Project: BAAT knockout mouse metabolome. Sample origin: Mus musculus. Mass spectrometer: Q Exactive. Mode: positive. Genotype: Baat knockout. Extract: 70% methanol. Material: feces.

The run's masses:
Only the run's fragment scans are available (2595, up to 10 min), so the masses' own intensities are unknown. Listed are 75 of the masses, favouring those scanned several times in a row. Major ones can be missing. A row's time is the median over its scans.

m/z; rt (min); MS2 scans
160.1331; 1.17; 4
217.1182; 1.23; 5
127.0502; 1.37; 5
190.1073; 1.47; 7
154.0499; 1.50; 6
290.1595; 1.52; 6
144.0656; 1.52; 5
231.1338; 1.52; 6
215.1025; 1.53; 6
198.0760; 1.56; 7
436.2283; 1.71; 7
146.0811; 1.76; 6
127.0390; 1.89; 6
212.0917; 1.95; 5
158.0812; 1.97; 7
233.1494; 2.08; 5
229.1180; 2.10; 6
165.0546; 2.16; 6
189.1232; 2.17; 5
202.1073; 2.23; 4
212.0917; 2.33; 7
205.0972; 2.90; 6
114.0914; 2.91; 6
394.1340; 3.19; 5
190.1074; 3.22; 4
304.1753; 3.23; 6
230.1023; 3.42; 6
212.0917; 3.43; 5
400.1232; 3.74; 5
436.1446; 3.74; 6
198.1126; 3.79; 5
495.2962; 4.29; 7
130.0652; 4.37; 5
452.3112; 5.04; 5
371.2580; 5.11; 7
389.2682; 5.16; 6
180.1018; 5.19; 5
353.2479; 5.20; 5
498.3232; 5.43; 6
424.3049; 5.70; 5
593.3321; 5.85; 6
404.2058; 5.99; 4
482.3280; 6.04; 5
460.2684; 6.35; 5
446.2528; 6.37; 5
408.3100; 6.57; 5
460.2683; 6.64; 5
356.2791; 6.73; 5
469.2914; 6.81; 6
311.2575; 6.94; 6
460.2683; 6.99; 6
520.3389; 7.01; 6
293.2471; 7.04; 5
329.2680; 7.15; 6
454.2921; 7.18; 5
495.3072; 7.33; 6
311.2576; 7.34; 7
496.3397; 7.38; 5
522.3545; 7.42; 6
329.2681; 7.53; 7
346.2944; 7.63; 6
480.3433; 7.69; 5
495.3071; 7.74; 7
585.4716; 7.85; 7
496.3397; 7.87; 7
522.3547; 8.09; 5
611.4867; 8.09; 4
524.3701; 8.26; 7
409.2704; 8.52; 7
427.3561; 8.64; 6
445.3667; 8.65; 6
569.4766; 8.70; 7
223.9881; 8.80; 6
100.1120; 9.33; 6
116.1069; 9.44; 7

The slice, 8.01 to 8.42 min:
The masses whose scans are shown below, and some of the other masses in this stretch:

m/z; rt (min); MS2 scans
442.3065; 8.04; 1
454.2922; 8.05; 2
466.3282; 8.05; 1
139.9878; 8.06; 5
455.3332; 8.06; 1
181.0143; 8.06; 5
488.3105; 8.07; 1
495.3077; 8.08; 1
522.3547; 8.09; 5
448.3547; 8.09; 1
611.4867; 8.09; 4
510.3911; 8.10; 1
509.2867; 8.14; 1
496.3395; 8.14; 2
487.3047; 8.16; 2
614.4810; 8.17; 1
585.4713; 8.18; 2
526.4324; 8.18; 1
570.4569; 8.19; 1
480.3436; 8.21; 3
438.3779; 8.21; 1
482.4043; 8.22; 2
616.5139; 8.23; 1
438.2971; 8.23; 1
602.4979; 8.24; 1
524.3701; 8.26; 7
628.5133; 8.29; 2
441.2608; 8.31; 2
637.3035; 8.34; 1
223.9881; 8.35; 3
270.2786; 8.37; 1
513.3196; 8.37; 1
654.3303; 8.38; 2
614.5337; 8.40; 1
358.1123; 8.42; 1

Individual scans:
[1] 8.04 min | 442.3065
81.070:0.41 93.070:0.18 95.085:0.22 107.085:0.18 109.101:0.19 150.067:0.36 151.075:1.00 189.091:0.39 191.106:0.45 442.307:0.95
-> Candidate ion formulas, none certain: C26H40N3O3+ 0.80. If right, neutral C26H39N3O3, [M+H]+. Assuming C26H40N3O3+: assigned product ions: 191.106 C12H15O2+, 189.091 C12H13O2+, 151.075 C9H11O2+, 109.101 C8H13+, 107.085 C8H11+, 95.085 C7H11+, 93.070 C7H9+, 81.070 C6H9+.

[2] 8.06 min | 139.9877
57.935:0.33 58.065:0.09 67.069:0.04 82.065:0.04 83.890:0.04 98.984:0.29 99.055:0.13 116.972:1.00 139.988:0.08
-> Likely inorganic or metal-containing ion. This scan alone may not settle the call.

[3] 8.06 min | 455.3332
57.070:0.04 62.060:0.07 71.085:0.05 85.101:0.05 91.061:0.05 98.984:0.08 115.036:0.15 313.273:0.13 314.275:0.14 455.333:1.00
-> C24H48NaO6+; most likely C24H48O6 as [M+Na]+. No structure assigned.
Ranked candidates for C24H48O6 [M+Na]+: 3-(2,3-Dihydroxypropoxy)-2-hydroxypropyl stearate, CCCCCCCCCCCCCCCCCC(=O)OCC(O)COCC(O)CO: 0.06; CCCCCCCCCCCCCCCCCC(=O)OC(CO)COCC(O)CO: 0.05; CC(C)CCCCCCCCCCCCCCC(=O)OCC(O)COCC(O)CO: 0.04; [2-(2,3-dihydroxypropoxy)-3-hydroxypropyl] octadecanoate, CCCCCCCCCCCCCCCCCC(=O)OCC(CO)OCC(O)CO: 0.04; not listed: 0.81
Annotated peaks: 455.333 C24H48NaO6+ (precursor); 313.273 C19H37O3+; 115.036 C3H8NaO3+; 85.101 C6H13+; 71.085 C5H11+; 57.070 C4H9+

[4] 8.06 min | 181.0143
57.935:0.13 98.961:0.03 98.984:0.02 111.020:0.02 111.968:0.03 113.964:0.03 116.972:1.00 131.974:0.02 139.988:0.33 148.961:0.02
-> Likely inorganic or metal-containing ion.

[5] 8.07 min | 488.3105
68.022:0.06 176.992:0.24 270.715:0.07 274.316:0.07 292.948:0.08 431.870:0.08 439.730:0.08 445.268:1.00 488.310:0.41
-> A weak lead: LPE O-18:1, C23H48NO6P, [M+Na]+.
Annotated peaks: 488.310 C23H48NNaO6P+ (precursor); 445.268 C21H43NaO6P+ loss of C2H5N; 176.992 C3H7NaO5P+

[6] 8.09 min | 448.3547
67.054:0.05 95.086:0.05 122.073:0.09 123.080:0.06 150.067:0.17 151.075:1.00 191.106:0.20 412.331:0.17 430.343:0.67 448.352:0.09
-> Candidate ion formulas, none certain: C24H51NO4P+ 0.47. Low-mass fragments fit 123.080 C8H11O+, 67.054 C5H7+.

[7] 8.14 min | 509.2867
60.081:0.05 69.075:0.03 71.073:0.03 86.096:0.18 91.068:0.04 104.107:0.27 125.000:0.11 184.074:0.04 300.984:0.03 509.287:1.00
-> Low-mass fragments fit 104.107 C5H14NO+, 86.096 C5H12N+, 60.081 C3H10N+.

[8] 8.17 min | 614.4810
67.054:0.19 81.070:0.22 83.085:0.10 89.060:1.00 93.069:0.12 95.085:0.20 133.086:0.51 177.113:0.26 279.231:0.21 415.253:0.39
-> C31H68NO10+; most likely C31H64O10 as [M+NH4]+. No structure assigned. This scan alone may not settle the call.
Ranked candidates for C31H64O10 [M+NH4]+: CCCCOCC(C)OCC(C)OCC(C)OCC(C)OCC(C)OCC(C)OCC(C)OCC(C)OCC(C)O: 0.37; CCCCOC(C)COC(C)COC(C)COC(C)COC(C)COC(C)COC(C)COC(C)COC(C)CO: 0.07; not listed: 0.56
Annotated peaks: 415.253 C18H39O10+; 279.231 C18H31O2+; 177.113 C8H17O4+; 133.086 C6H13O3+; 95.085 C7H11+; 93.069 C7H9+; 89.060 C4H9O2+; 83.085 C6H11+; 81.070 C6H9+; 67.054 C5H7+

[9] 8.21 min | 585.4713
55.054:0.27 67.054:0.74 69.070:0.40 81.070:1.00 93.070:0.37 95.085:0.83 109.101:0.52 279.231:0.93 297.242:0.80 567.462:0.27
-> Ion formula probably C34H65O7+.
Annotated peaks: 567.462 C34H63O6+ loss of H2O; 297.242 C18H33O3+; 279.231 C18H31O2+; 109.101 C8H13+; 95.085 C7H11+; 93.070 C7H9+; 81.070 C6H9+; 69.070 C5H9+; 67.054 C5H7+; 55.054 C4H7+

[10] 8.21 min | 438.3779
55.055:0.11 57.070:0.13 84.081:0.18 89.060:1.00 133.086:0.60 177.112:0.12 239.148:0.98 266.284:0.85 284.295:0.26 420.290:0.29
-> C23H52NO6+; most likely C23H48O6 as [M+NH4]+. No structure assigned.
Ranked candidates for C23H48O6 [M+NH4]+: CCCCCCCCCCCC(C)OCCOCCOCCOCCOCCO (in silico): 0.12; 2-[2-[2-[2-(2-tridecoxyethoxy)ethoxy]ethoxy]ethoxy]ethanol, CCCCCCCCCCCCCOCCOCCOCCOCCOCCO: 0.11; not listed: 0.77
Annotated peaks: 239.148 C10H23O6+; 57.070 C4H9+; 55.055 C4H7+

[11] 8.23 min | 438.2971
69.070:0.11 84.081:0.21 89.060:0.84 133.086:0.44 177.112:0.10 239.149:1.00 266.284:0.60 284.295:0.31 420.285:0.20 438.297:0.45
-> Ion formula probably C21H45NO6P+.
Annotated peaks: 438.297 C21H45NO6P+ (precursor); 284.295 C18H38NO+; 266.284 C18H36N+; 84.081 C5H10N+; 69.070 C5H9+

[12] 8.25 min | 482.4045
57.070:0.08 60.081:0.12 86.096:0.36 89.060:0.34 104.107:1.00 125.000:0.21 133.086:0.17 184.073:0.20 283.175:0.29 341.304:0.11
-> Ion formula probably C25H56NO7+.
Annotated peaks: 283.175 C12H27O7+; 57.070 C4H9+

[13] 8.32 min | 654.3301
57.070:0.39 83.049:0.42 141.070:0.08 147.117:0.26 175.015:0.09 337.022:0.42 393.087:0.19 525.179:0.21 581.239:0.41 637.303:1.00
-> [M+NH4]+ of C33H50O8P2; best candidate, uncertain: CC(C)(C)c1ccc(OP2(=O)OCC3(CO2)COP(=O)(Oc2ccc(C(C)(C)C)cc2C(C)(C)C)OC3)c(C(C)(C)C)c1.
Ranked candidates for C33H50O8P2 [M+NH4]+: CC(C)(C)c1ccc(OP2(=O)OCC3(CO2)COP(=O)(Oc2ccc(C(C)(C)C)cc2C(C)(C)C)OC3)c(C(C)(C)C)c1: 0.51; not listed: 0.49
Annotated peaks: 637.303 C33H51O8P2+ loss of NH3; 525.179 C25H35O8P2+; 393.087 C15H23O8P2+; 337.022 C11H15O8P2+; 175.015 C6H8O4P+; 147.117 C11H15+; 141.070 C11H9+; 83.049 C5H7O+; 57.070 C4H9+

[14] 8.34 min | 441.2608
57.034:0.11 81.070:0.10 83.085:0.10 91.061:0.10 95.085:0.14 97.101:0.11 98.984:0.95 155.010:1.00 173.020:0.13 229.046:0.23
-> A weak lead: LPG O-14:1, C20H41O8P, [M+H]+.
Annotated peaks: 229.046 C6H14O7P+; 173.020 C3H10O6P+; 155.010 C3H8O5P+; 98.984 H4O4P+; 97.101 C7H13+; 95.085 C7H11+; 83.085 C6H11+; 81.070 C6H9+; 57.034 C3H5O+

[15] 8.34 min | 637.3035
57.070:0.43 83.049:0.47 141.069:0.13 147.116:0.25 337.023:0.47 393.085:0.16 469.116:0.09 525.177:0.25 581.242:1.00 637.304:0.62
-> Comes out with scan 13, and together they fit one molecule, C33H50O8P2, as [M+NH4]+ there and [M+H]+ here. That would make the ion C33H51O8P2+.
Annotated peaks: 637.304 C33H51O8P2+ (precursor); 581.242 C29H43O8P2+ loss of C4H8; 525.177 C25H35O8P2+; 469.116 C21H27O8P2+; 393.085 C15H23O8P2+; 337.023 C11H15O8P2+; 147.116 C11H15+; 141.069 C11H9+; 83.049 C5H7O+; 57.070 C4H9+

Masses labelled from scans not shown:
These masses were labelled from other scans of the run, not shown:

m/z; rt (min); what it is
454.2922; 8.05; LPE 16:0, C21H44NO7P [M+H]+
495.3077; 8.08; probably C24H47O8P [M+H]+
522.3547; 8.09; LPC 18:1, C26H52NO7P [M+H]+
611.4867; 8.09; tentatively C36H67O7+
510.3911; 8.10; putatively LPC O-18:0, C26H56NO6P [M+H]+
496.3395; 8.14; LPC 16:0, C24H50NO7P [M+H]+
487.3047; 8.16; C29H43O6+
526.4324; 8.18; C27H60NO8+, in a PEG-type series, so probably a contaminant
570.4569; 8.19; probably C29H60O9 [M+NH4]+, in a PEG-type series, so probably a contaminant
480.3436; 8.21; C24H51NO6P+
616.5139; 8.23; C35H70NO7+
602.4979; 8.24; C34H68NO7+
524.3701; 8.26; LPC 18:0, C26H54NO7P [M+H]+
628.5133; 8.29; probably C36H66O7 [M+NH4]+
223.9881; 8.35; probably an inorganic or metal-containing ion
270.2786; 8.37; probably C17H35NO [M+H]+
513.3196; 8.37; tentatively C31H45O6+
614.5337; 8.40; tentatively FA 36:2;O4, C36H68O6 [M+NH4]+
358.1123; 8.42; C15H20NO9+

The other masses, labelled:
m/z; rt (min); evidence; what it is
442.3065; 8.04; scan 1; unknown
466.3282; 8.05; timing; probably [M+H]+ of the molecule that gives 488.3105 (tentatively LPE O-18:1)
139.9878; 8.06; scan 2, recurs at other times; probably an inorganic or metal-containing ion (perhaps background, or a peak's tail)
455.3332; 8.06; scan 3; probably C24H48O6 [M+Na]+
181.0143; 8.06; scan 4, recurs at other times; probably an inorganic or metal-containing ion (perhaps background, or a peak's tail)
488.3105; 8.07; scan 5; tentatively LPE O-18:1, C23H48NO6P [M+Na]+
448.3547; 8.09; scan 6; unknown
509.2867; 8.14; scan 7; unknown
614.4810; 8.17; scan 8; probably C31H64O10 [M+NH4]+, in a PEG-type series, so probably a contaminant
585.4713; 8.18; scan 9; tentatively C34H65O7+
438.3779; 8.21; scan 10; probably C23H48O6 [M+NH4]+, in a PEG-type series, so probably a contaminant
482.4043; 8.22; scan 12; tentatively C25H56NO7+, in a PEG-type series, so probably a contaminant
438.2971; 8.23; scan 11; tentatively C21H45NO6P+
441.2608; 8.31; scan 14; tentatively LPG O-14:1, C20H41O8P [M+H]+
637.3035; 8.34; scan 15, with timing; probably [M+H]+ of the molecule that gives 654.3303 (C33H50O8P2), usually a lab contaminant
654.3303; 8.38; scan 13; tentatively CC(C)(C)c1ccc(OP2(=O)OCC3(CO2)COP(=O)(Oc2ccc(C(C)(C)C)cc2C(C)(C)C)OC3)c(C(C)(C)C)c1, C33H50O8P2 [M+NH4]+, usually a lab contaminant

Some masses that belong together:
- At 8.07 min, 2 masses probably come from one molecule, tentatively LPE O-18:1 (C23H48NO6P): 488.3105 [M+Na]+ and 466.3282 [M+H]+.
- At 8.38 min, 2 masses probably come from one molecule, tentatively CC(C)(C)c1ccc(OP2(=O)OCC3(CO2)COP(=O)(Oc2ccc(C(C)(C)C)cc2C(C)(C)C)OC3)c(C(C)(C)C)c1 (C33H50O8P2), usually a lab contaminant: 654.3303 [M+NH4]+ and 637.3035 [M+H]+.